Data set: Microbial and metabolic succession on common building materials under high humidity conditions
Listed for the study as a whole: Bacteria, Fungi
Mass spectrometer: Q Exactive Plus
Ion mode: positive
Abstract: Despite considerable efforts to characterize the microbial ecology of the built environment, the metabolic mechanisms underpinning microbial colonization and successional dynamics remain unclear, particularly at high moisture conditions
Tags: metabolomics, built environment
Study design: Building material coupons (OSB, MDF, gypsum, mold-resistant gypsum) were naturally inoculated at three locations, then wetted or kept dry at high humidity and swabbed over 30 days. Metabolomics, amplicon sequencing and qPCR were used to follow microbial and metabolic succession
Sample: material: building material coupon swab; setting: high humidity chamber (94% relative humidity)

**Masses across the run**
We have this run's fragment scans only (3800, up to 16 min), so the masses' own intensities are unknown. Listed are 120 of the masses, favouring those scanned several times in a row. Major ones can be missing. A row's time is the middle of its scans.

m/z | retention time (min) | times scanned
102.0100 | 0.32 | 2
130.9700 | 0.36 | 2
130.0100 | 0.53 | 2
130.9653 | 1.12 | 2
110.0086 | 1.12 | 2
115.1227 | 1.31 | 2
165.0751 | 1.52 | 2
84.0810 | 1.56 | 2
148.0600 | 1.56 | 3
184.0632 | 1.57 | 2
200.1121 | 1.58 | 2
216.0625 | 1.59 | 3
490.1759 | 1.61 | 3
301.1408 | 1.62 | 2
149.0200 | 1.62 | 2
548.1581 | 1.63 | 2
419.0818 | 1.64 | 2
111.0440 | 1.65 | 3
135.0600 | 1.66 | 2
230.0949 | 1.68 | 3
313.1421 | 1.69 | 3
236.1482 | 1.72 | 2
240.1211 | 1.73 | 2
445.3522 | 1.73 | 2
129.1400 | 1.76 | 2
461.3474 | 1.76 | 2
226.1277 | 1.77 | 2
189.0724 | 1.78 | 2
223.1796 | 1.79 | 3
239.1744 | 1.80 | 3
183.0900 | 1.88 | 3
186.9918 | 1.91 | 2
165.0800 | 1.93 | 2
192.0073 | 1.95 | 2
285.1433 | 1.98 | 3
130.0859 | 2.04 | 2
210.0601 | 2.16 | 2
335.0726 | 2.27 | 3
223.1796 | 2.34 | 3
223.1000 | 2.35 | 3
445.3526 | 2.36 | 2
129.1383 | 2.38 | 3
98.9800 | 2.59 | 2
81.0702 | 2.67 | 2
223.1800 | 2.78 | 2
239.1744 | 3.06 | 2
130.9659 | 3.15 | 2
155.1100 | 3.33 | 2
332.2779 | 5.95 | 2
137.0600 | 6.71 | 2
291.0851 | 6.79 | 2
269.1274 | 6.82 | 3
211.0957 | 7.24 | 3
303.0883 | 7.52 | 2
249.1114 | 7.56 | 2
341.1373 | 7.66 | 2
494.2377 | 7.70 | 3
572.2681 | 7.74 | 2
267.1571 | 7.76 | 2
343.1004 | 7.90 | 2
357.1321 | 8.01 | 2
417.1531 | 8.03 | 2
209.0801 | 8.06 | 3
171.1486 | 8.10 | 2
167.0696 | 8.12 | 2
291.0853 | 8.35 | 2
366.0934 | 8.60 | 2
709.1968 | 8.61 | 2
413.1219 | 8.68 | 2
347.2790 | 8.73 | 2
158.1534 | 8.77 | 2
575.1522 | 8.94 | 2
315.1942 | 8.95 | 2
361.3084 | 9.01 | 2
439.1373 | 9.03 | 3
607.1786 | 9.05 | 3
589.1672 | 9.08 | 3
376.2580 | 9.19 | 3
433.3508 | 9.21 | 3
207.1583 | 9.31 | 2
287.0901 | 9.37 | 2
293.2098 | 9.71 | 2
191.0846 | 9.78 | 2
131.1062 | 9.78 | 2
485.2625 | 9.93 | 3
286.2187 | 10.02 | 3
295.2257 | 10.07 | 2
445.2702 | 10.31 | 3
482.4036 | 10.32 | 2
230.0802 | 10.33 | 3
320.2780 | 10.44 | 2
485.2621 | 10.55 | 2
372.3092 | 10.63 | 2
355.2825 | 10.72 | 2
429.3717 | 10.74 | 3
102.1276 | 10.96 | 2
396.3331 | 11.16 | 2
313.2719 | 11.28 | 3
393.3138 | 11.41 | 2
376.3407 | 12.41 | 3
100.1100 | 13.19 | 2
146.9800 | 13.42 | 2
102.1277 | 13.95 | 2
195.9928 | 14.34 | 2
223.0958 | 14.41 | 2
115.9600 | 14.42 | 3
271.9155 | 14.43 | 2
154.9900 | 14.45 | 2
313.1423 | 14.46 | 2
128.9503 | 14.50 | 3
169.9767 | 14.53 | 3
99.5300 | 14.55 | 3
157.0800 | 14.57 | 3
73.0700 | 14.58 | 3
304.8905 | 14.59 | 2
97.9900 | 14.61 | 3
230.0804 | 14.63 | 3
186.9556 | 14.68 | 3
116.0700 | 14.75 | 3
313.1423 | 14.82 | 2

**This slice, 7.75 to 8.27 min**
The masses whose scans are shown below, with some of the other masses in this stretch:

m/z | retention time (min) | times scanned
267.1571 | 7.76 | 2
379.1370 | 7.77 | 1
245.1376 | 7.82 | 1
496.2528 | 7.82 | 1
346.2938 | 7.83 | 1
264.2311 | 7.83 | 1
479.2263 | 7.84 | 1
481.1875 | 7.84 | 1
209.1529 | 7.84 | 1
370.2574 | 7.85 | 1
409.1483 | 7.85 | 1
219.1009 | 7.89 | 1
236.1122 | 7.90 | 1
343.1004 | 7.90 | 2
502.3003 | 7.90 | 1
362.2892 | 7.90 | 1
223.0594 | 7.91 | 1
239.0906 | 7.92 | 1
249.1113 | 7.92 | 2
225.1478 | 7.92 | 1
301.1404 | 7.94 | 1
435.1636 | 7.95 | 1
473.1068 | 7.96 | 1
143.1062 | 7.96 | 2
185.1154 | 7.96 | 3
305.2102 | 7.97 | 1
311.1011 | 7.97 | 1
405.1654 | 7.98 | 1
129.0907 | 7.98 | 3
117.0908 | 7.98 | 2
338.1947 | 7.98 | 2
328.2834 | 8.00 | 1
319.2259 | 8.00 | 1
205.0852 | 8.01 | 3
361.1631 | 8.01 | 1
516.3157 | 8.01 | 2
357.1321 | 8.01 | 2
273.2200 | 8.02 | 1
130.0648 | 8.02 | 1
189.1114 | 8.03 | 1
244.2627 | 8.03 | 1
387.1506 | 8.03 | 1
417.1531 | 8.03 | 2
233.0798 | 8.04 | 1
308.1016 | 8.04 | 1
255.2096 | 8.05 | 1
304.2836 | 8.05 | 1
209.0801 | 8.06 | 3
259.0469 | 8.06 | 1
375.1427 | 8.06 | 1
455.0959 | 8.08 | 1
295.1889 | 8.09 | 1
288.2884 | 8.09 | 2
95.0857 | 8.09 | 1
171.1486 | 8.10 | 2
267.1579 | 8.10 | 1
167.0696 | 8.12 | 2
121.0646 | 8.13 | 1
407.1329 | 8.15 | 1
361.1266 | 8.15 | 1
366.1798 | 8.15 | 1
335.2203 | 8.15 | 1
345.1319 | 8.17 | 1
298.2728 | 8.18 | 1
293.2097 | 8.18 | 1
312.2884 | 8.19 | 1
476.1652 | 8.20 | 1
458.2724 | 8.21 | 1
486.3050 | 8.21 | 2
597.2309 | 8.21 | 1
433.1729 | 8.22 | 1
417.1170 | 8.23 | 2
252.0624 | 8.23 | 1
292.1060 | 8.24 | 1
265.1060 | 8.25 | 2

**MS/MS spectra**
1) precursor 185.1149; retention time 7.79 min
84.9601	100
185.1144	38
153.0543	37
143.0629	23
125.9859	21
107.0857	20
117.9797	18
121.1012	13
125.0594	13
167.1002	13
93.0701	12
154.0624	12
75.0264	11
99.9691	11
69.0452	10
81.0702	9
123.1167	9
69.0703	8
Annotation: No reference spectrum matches. No confident formula.

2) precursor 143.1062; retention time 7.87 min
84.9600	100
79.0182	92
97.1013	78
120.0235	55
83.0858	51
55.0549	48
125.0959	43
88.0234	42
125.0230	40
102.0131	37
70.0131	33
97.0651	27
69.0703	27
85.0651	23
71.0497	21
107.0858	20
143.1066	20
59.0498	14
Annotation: Likely formula C8H14O2 ([M+H]+, ion C8H15O2+).

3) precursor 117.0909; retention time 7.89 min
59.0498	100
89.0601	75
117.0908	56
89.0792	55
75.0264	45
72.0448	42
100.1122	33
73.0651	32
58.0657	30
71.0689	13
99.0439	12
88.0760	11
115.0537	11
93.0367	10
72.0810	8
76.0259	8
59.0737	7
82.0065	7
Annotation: Ion formula probably C6H13O2+.

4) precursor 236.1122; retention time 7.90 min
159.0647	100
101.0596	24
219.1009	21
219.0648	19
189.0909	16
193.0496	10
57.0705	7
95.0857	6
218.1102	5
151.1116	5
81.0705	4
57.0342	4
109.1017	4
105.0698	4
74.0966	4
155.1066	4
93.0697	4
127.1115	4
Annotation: [M+NH4]+ of C9H14O6; best candidate, uncertain: triacetin, CC(=O)OCC(COC(C)=O)OC(C)=O. (p = 0.67).
Structure candidates for C9H14O6 [M+NH4]+, most likely first:
- triacetin, CC(=O)OCC(COC(C)=O)OC(C)=O: 0.67
- 1,1-diacetyloxypropan-2-yl acetate, CC(=O)OC(C)C(OC(C)=O)OC(C)=O: 0.06
- none of these: 0.27
Assigned peaks:
- 159.0647 C7H11O4+
- 109.1017 C8H13+
- 101.0596 C5H9O2+
- 95.0857 C7H11+
- 81.0705 C6H9+
- 57.0705 C4H9+
- 57.0342 C3H5O+

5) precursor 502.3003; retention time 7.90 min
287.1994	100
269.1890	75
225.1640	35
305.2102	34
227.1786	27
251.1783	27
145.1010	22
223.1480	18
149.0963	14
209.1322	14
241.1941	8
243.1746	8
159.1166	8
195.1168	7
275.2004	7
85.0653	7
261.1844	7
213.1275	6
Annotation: Ion formula probably C25H44NO9+. This scan alone may not settle the call. (p = 0.64).
Assigned peaks:
- 305.2102 C19H29O3+
- 275.2004 C18H27O2+
- 269.1890 C19H25O+
- 261.1844 C17H25O2+
- 251.1783 C19H23+
- 243.1746 C17H23O+
- 241.1941 C18H25+
- 227.1786 C17H23+
- 225.1640 C17H21+
- 223.1480 C17H19+
- 213.1275 C15H17O+
- 209.1322 C16H17+
- 195.1168 C15H15+
- 159.1166 C12H15+
- 149.0963 C10H13O+
- 145.1010 C11H13+
- 85.0653 C5H9O+

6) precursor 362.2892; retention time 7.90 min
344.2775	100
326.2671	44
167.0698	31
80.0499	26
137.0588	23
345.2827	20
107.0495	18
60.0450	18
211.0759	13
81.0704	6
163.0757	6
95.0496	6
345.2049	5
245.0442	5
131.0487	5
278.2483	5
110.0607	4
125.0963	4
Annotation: Likely formula C19H39NO5 ([M+H]+, ion C19H40NO5+). (p = 0.98).
Assigned peaks:
- 344.2775 C19H38NO4+
- 326.2671 C19H36NO3+
- 278.2483 C18H32NO+
- 167.0698 C9H11O3+
- 163.0757 C10H11O2+
- 137.0588 C8H9O2+
- 131.0487 C9H7O+
- 125.0963 C8H13O+
- 110.0607 C6H8NO+
- 107.0495 C7H7O+
- 95.0496 C6H7O+
- 81.0704 C6H9+
- 80.0499 C5H6N+
- 60.0450 C2H6NO+

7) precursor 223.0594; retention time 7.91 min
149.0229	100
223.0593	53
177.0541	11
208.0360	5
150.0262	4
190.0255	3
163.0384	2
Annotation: Likely formula C11H10O5 ([M+H]+, ion C11H11O5+). (p = 0.94).
Structure candidates for C11H10O5 [M+H]+, most likely first:
- ethyl 2-(1,3-benzodioxol-5-yl)-2-oxoacetate, CCOC(=O)C(=O)c1ccc2c(c1)OCO2: 0.05
- 2-(2-oxopropoxycarbonyl)benzoic acid, CC(=O)COC(=O)c1ccccc1C(=O)O: 0.04
- 2-(oxiran-2-ylmethoxycarbonyl)benzoic acid, O=C(O)c1ccccc1C(=O)OCC1CO1: 0.03
- none of these: 0.88
Assigned peaks:
- 223.0593 C11H11O5+ precursor
- 177.0541 C10H9O3+
- 149.0229 C8H5O3+

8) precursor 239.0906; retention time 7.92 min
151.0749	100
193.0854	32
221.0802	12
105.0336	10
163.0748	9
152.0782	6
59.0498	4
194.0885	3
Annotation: Likely formula C12H14O5 ([M+H]+, ion C12H15O5+). (p = 0.99).
Structure candidates for C12H14O5 [M+H]+, most likely first:
- 46-dimethylcurvulinic acid, CC(=O)c1c(O)c(C)c(O)c(C)c1CC(=O)O: 0.16
- 4-(3,4-dimethoxyphenyl)-2-oxobutanoic acid, COc1ccc(CCC(=O)C(=O)O)cc1OC: 0.09
- 6,7-dimethoxy-3,4-dihydro-1H-isochromene-1-carboxylic acid, COc1cc2c(cc1OC)C(C(=O)O)OCC2: 0.04
- none of these: 0.71
Assigned peaks:
- 221.0802 C12H13O4+
- 193.0854 C11H13O3+
- 163.0748 C10H11O2+
- 151.0749 C9H11O2+
- 105.0336 C7H5O+
- 59.0498 C3H7O+

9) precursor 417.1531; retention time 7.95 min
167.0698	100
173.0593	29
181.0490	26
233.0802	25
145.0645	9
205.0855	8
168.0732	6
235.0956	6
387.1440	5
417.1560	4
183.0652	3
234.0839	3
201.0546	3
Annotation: Composition C22H25O8+; not identified further. (p = 0.99).
Assigned peaks:
- 417.1560 C22H25O8+ precursor
- 387.1440 C21H23O7+
- 235.0956 C13H15O4+
- 233.0802 C13H13O4+
- 205.0855 C12H13O3+
- 181.0490 C9H9O4+
- 173.0593 C11H9O2+
- 167.0698 C9H11O3+
- 145.0645 C10H9O+

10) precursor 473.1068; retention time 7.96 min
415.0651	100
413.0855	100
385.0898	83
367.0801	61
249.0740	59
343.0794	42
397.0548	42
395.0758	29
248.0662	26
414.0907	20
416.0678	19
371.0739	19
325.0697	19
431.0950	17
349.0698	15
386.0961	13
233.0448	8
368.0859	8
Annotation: Likely formula C23H20O11 ([M+H]+, ion C23H21O11+). (p = 0.95).
Assigned peaks:
- 431.0950 C21H19O10+
- 415.0651 C20H15O10+
- 413.0855 C21H17O9+
- 397.0548 C20H13O9+
- 395.0758 C21H15O8+
- 385.0898 C20H17O8+
- 371.0739 C19H15O8+
- 367.0801 C20H15O7+
- 349.0698 C20H13O6+
- 343.0794 C18H15O7+
- 325.0697 C18H13O6+
- 233.0448 C12H9O5+

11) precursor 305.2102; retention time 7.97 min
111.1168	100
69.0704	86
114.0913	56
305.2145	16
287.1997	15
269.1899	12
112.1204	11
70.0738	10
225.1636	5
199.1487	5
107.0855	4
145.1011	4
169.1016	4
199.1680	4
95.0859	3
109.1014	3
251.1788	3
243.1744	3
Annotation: Likely formula C19H28O3 ([M+H]+, ion C19H29O3+). (p = 0.93).
Assigned peaks:
- 305.2145 C19H29O3+ precursor
- 287.1997 C19H27O2+
- 269.1899 C19H25O+
- 225.1636 C17H21+
- 199.1487 C15H19+
- 145.1011 C11H13+
- 111.1168 C8H15+
- 107.0855 C8H11+
- 69.0704 C5H9+

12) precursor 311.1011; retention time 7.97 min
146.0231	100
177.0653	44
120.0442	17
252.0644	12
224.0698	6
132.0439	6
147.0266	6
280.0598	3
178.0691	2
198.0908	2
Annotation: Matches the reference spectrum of Cyclopenol. Formula C17H14N2O4, ion [M+H]+, structure CN1C(=O)c2ccccc2NC(=O)C12OC2c1cccc(O)c1.
Assigned peaks:
- 280.0598 C16H10NO4+
- 252.0644 C15H10NO3+
- 224.0698 C14H10NO2+
- 198.0908 C13H12NO+
- 177.0653 C9H9N2O2+
- 132.0439 C8H6NO+
- 120.0442 C7H6NO+

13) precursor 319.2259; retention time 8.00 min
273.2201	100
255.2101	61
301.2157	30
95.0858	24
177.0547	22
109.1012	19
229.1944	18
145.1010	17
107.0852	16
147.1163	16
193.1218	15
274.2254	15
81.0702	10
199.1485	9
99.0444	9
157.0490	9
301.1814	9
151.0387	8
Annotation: Composition C20H31O3+; not identified further. (p = 1.00).
Assigned peaks:
- 301.2157 C20H29O2+
- 273.2201 C19H29O+
- 255.2101 C19H27+
- 229.1944 C17H25+
- 199.1485 C15H19+
- 193.1218 C12H17O2+
- 177.0547 C10H9O3+
- 151.0387 C8H7O3+
- 147.1163 C11H15+
- 145.1010 C11H13+
- 109.1012 C8H13+
- 107.0852 C8H11+
- 99.0444 C5H7O2+
- 95.0858 C7H11+
- 81.0702 C6H9+

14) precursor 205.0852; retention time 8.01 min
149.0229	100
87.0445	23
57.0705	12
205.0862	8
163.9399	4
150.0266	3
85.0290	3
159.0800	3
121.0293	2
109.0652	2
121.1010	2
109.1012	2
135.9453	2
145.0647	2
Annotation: Composition C12H13O3+; not identified further. (p = 1.00).
Assigned peaks:
- 205.0862 C12H13O3+ precursor
- 149.0229 C8H5O3+
- 87.0445 C4H7O2+
- 57.0705 C4H9+

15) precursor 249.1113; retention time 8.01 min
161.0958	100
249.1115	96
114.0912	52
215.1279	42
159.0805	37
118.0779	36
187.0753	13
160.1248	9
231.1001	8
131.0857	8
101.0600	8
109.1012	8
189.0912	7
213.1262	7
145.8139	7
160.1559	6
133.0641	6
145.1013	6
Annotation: Composition C14H17O4+; not identified further. (p = 1.00).
Structure candidates for C14H16O4 [M+H]+, most likely first:
- COC(=O)C1(C)CCc2cc(OC)ccc2C1=O: 0.10
- none of these: 0.90
Assigned peaks:
- 249.1115 C14H17O4+ precursor
- 231.1001 C14H15O3+
- 189.0912 C12H13O2+
- 187.0753 C12H11O2+
- 161.0958 C11H13O+
- 159.0805 C11H11O+
- 145.1013 C11H13+
- 133.0641 C9H9O+
- 131.0857 C10H11+
- 118.0779 C9H10+•
- 109.1012 C8H13+
- 101.0600 C5H9O2+

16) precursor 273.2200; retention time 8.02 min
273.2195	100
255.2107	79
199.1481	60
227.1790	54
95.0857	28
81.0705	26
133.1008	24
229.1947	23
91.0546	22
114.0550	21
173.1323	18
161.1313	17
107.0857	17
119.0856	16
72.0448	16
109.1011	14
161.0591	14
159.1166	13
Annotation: Composition C19H29O+; not identified further. (p = 1.00). Likely class: Steroids and steroid derivatives.
Assigned peaks:
- 273.2195 C19H29O+ precursor
- 255.2107 C19H27+
- 229.1947 C17H25+
- 227.1790 C17H23+
- 199.1481 C15H19+
- 173.1323 C13H17+
- 159.1166 C12H15+
- 133.1008 C10H13+
- 119.0856 C9H11+
- 109.1011 C8H13+
- 107.0857 C8H11+
- 95.0857 C7H11+
- 91.0546 C7H7+
- 81.0705 C6H9+

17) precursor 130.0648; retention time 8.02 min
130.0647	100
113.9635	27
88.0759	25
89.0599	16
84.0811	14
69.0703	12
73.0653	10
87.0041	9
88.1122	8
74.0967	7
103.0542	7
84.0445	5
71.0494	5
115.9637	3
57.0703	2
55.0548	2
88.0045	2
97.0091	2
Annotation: Ion formula probably C9H8N+. The call may need more than this one scan.

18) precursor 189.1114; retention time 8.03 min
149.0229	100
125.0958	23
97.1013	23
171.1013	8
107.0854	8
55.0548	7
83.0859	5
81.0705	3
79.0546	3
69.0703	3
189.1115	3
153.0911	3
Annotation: [M+H]+ of C9H16O4; best candidate, uncertain: Azelaic acid, O=C(O)CCCCCCCC(=O)O. Much of the strong signal is not assigned to this ion.

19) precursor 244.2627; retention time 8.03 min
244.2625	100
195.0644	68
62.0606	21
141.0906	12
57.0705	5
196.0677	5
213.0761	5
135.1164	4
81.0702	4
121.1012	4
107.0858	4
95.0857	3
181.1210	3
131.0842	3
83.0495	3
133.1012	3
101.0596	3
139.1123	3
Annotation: Likely formula C15H33NO ([M+H]+, ion C15H34NO+).

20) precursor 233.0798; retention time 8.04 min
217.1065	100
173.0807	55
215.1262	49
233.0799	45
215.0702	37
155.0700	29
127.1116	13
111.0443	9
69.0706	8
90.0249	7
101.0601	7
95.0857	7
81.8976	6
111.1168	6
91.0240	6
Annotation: Composition C13H13O4+; not identified further. This scan alone may not settle the call.

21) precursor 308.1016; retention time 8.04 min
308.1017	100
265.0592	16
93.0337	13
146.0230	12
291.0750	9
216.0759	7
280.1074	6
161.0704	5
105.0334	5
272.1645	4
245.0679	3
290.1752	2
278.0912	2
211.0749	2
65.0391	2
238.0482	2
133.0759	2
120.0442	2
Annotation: Likely formula C17H13N3O3 ([M+H]+, ion C17H14N3O3+). (p = 0.84).
Structure candidates for C17H13N3O3 [M+H]+, most likely first:
- Circumdatin L, CC1NC(=O)c2ccccc2-n2c1nc1c(c2=O)C=CC=CO1: 0.44
- Circumdatin C, CC1NC(=O)c2cc(O)ccc2-n2c1nc1ccccc1c2=O: 0.15
- Circumdatin G, CC1N=C(O)c2ccccc2-n2c1nc1c(O)cccc1c2=O: 0.08
- none of these: 0.33
Assigned peaks:
- 308.1017 C17H14N3O3+ precursor
- 291.0750 C17H11N2O3+
- 280.1074 C16H14N3O2+
- 278.0912 C16H12N3O2+
- 265.0592 C15H9N2O3+
- 216.0759 C11H10N3O2+
- 211.0749 C14H11O2+
- 161.0704 C9H9N2O+
- 133.0759 C8H9N2+
- 120.0442 C7H6NO+
- 105.0334 C7H5O+
- 93.0337 C6H5O+
- 65.0391 C5H5+

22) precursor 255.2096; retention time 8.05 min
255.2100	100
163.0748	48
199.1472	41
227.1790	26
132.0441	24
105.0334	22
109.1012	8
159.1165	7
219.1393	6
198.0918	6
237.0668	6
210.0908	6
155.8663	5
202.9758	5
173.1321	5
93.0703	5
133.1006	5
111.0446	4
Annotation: Ion formula probably C19H27+. May be an in-source fragment.

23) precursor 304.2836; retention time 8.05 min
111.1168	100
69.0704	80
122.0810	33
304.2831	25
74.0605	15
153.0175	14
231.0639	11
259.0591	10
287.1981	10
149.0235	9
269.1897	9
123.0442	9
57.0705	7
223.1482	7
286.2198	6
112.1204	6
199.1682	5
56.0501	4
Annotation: Composition C17H38NO3+; not identified further. This scan alone may not settle the call. (p = 0.97).
Assigned peaks:
- 304.2831 C17H38NO3+ precursor
- 111.1168 C8H15+
- 69.0704 C5H9+
- 57.0705 C4H9+

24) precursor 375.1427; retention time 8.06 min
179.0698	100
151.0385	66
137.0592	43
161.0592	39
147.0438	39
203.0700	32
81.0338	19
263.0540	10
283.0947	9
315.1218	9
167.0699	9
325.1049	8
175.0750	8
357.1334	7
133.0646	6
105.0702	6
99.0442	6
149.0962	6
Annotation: Composition C20H23O7+; not identified further. (p = 1.00).
Assigned peaks:
- 357.1334 C20H21O6+
- 325.1049 C19H17O5+
- 315.1218 C18H19O5+
- 283.0947 C17H15O4+
- 263.0540 C13H11O6+
- 203.0700 C12H11O3+
- 179.0698 C10H11O3+
- 175.0750 C11H11O2+
- 167.0699 C9H11O3+
- 161.0592 C10H9O2+
- 151.0385 C8H7O3+
- 149.0962 C10H13O+
- 147.0438 C9H7O2+
- 137.0592 C8H9O2+
- 133.0646 C9H9O+
- 105.0702 C8H9+
- 99.0442 C5H7O2+
- 81.0338 C5H5O+

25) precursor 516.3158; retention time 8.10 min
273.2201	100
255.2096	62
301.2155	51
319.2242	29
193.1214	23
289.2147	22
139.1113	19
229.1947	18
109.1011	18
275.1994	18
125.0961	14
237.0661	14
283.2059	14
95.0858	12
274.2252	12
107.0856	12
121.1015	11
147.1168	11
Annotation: Likely formula C26H42O9 ([M+NH4]+, ion C26H46NO9+). (p = 0.98). Likely class: Prenol lipids.
Assigned peaks:
- 289.2147 C19H29O2+
- 283.2059 C20H27O+
- 275.1994 C18H27O2+
- 273.2201 C19H29O+
- 255.2096 C19H27+
- 229.1947 C17H25+
- 193.1214 C12H17O2+
- 147.1168 C11H15+
- 139.1113 C9H15O+
- 125.0961 C8H13O+
- 121.1015 C9H13+
- 109.1011 C8H13+
- 107.0856 C8H11+
- 95.0858 C7H11+

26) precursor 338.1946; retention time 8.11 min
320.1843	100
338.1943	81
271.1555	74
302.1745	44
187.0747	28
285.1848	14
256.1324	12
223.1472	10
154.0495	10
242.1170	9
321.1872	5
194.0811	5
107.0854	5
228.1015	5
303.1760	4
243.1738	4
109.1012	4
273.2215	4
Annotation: Likely formula C18H27NO5 ([M+H]+, ion C18H28NO5+). (p = 0.82).
Assigned peaks:
- 338.1943 C18H28NO5+ precursor
- 320.1843 C18H26NO4+
- 302.1745 C18H24NO3+
- 271.1555 C17H21NO2+•
- 256.1324 C16H18NO2+
- 243.1738 C17H23O+
- 242.1170 C15H16NO2+
- 223.1472 C17H19+
- 194.0811 C10H12NO3+
- 154.0495 C7H8NO3+
- 109.1012 C8H13+
- 107.0854 C8H11+

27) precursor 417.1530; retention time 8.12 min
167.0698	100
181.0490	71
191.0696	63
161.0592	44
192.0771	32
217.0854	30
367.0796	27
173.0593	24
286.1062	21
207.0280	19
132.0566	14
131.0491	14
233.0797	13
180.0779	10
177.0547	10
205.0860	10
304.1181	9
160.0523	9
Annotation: Composition C22H25O8+; not identified further. This scan alone may not settle the call. (p = 0.92).
Assigned peaks:
- 233.0797 C13H13O4+
- 217.0854 C13H13O3+
- 207.0280 C10H7O5+
- 205.0860 C12H13O3+
- 192.0771 C11H12O3+•
- 191.0696 C11H11O3+
- 181.0490 C9H9O4+
- 180.0779 C10H12O3+•
- 177.0547 C10H9O3+
- 173.0593 C11H9O2+
- 167.0698 C9H11O3+
- 161.0592 C10H9O2+
- 132.0566 C9H8O+•
- 131.0491 C9H7O+

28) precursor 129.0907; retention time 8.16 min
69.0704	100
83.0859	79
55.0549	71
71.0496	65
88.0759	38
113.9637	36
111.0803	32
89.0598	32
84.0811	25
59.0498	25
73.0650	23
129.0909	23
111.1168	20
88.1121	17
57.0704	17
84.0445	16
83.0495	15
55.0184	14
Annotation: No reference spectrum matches. No confident formula. Mass differences fit H2O to 111.0803, CH2O2 to 83.0859, C2H6O to 83.0495, C2H4O2 to 69.0704. Low-mass fragments fit 89.0598 C4H9O2+, 88.0759 C4H10NO+, 84.0811 C5H10N+, 84.0445 C4H6NO+, 83.0859 C6H11+, 83.0495 C5H7O+, 73.0650 C4H9O+, 71.0496 C4H7O+, 69.0704 C5H9+, 59.0498 C3H7O+, 57.0704 C4H9+, 55.0549 C4H7+, 55.0184 C3H3O+.

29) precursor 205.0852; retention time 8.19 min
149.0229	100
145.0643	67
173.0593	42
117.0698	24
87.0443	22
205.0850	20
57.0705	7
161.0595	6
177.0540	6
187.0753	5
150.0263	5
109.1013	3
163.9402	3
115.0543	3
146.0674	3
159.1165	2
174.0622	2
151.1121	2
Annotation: Composition C12H13O3+; not identified further. (p = 1.00).
Assigned peaks:
- 205.0850 C12H13O3+ precursor
- 187.0753 C12H11O2+
- 177.0540 C10H9O3+
- 173.0593 C11H9O2+
- 161.0595 C10H9O2+
- 149.0229 C8H5O3+
- 145.0643 C10H9O+
- 117.0698 C9H9+
- 87.0443 C4H7O2+
- 57.0705 C4H9+

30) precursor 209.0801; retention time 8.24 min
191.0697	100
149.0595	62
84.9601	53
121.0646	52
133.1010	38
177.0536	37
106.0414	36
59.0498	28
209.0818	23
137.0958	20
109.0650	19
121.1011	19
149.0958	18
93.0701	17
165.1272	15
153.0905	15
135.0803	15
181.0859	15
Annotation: Likely formula C11H12O4 ([M+H]+, ion C11H13O4+). This scan alone may not settle the call. (p = 0.72).
Assigned peaks:
- 209.0818 C11H13O4+ precursor
- 191.0697 C11H11O3+
- 181.0859 C10H13O3+
- 177.0536 C10H9O3+
- 153.0905 C9H13O2+
- 149.0595 C9H9O2+
- 137.0958 C9H13O+
- 135.0803 C9H11O+
- 121.1011 C9H13+
- 121.0646 C8H9O+
- 109.0650 C7H9O+
- 106.0414 C7H6O+•
- 93.0701 C7H9+
- 59.0498 C3H7O+

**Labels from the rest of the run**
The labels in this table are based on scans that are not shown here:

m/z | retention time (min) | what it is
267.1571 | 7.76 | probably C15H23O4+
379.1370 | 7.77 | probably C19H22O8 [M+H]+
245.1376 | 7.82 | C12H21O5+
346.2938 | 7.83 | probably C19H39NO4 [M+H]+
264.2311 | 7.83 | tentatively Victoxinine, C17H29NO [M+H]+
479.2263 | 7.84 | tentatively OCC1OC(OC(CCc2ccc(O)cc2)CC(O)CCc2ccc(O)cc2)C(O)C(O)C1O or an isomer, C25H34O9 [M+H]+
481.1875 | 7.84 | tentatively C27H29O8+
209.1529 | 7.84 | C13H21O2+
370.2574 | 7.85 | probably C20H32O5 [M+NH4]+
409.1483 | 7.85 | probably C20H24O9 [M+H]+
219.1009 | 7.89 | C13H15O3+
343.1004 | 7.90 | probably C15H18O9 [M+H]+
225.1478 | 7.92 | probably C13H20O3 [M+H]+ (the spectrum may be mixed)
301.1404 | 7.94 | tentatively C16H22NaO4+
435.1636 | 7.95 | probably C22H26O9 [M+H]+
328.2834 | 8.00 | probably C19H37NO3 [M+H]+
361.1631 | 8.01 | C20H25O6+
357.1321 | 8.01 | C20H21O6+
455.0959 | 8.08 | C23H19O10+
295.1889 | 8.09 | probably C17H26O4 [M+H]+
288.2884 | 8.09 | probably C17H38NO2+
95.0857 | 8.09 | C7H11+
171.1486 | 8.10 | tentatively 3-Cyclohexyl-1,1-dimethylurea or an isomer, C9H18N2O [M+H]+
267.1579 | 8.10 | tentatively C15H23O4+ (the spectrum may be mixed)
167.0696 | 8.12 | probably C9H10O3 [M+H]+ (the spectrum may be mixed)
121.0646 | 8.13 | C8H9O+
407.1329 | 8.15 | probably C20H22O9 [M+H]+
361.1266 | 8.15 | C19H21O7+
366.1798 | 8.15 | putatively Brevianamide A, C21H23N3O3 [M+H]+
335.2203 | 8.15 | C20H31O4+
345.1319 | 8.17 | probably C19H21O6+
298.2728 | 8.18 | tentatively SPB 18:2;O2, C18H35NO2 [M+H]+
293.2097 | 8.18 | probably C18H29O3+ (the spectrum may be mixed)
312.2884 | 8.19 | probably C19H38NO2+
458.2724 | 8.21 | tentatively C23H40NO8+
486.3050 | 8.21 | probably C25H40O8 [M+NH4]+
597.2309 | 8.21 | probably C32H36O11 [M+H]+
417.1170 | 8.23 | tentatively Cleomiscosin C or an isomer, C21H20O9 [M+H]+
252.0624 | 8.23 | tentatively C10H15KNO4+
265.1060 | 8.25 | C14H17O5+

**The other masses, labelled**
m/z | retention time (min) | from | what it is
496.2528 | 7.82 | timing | probably [M+NH4]+ of the molecule that gives 479.2263 (C25H34O9)
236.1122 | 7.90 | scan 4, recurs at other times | tentatively triacetin, C9H14O6 [M+NH4]+ (perhaps background, or a peak's tail)
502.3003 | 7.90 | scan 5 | tentatively C25H44NO9+
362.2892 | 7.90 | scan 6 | probably C19H39NO5 [M+H]+
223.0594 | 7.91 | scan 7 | probably C11H10O5 [M+H]+
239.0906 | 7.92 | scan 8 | probably C12H14O5 [M+H]+
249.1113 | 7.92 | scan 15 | C14H17O4+
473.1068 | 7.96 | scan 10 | probably C23H20O11 [M+H]+
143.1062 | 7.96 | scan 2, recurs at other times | probably C8H14O2 [M+H]+ (perhaps background, or a peak's tail)
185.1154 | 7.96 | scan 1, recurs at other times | unknown (perhaps background, or a peak's tail)
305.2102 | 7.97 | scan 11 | probably C19H28O3 [M+H]+
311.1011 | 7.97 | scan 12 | putatively Cyclopenol, C17H14N2O4 [M+H]+
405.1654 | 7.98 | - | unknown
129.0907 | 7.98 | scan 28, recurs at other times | unknown (perhaps background, or a peak's tail)
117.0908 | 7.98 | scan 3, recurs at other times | tentatively C6H13O2+ (perhaps background, or a peak's tail)
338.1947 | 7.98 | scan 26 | probably C18H27NO5 [M+H]+
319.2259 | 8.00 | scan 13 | C20H31O3+
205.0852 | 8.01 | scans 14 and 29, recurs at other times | C12H13O3+ (perhaps background, or a peak's tail)
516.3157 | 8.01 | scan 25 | probably C26H42O9 [M+NH4]+
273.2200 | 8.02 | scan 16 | C19H29O+
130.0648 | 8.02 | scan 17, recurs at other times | tentatively C9H8N+ (perhaps background, or a peak's tail)
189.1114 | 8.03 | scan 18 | tentatively Azelaic acid, C9H16O4 [M+H]+ (the spectrum may be mixed)
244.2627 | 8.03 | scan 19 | probably C15H33NO [M+H]+
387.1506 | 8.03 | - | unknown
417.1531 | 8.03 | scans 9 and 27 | C22H25O8+
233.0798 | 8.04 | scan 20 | probably C13H13O4+
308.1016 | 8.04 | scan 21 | probably C17H13N3O3 [M+H]+
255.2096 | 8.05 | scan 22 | tentatively C19H27+
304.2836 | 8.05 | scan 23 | probably C17H38NO3+
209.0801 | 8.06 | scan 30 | probably C11H12O4 [M+H]+
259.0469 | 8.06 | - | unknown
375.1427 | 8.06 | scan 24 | C20H23O7+
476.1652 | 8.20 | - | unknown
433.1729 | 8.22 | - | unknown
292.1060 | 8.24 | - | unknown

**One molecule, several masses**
- At 7.84 min, 2 masses probably come from one molecule, tentatively OCC1OC(OC(CCc2ccc(O)cc2)CC(O)CCc2ccc(O)cc2)C(O)C(O)C1O or an isomer (C25H34O9): 479.2263 [M+H]+ and 496.2528 [M+NH4]+.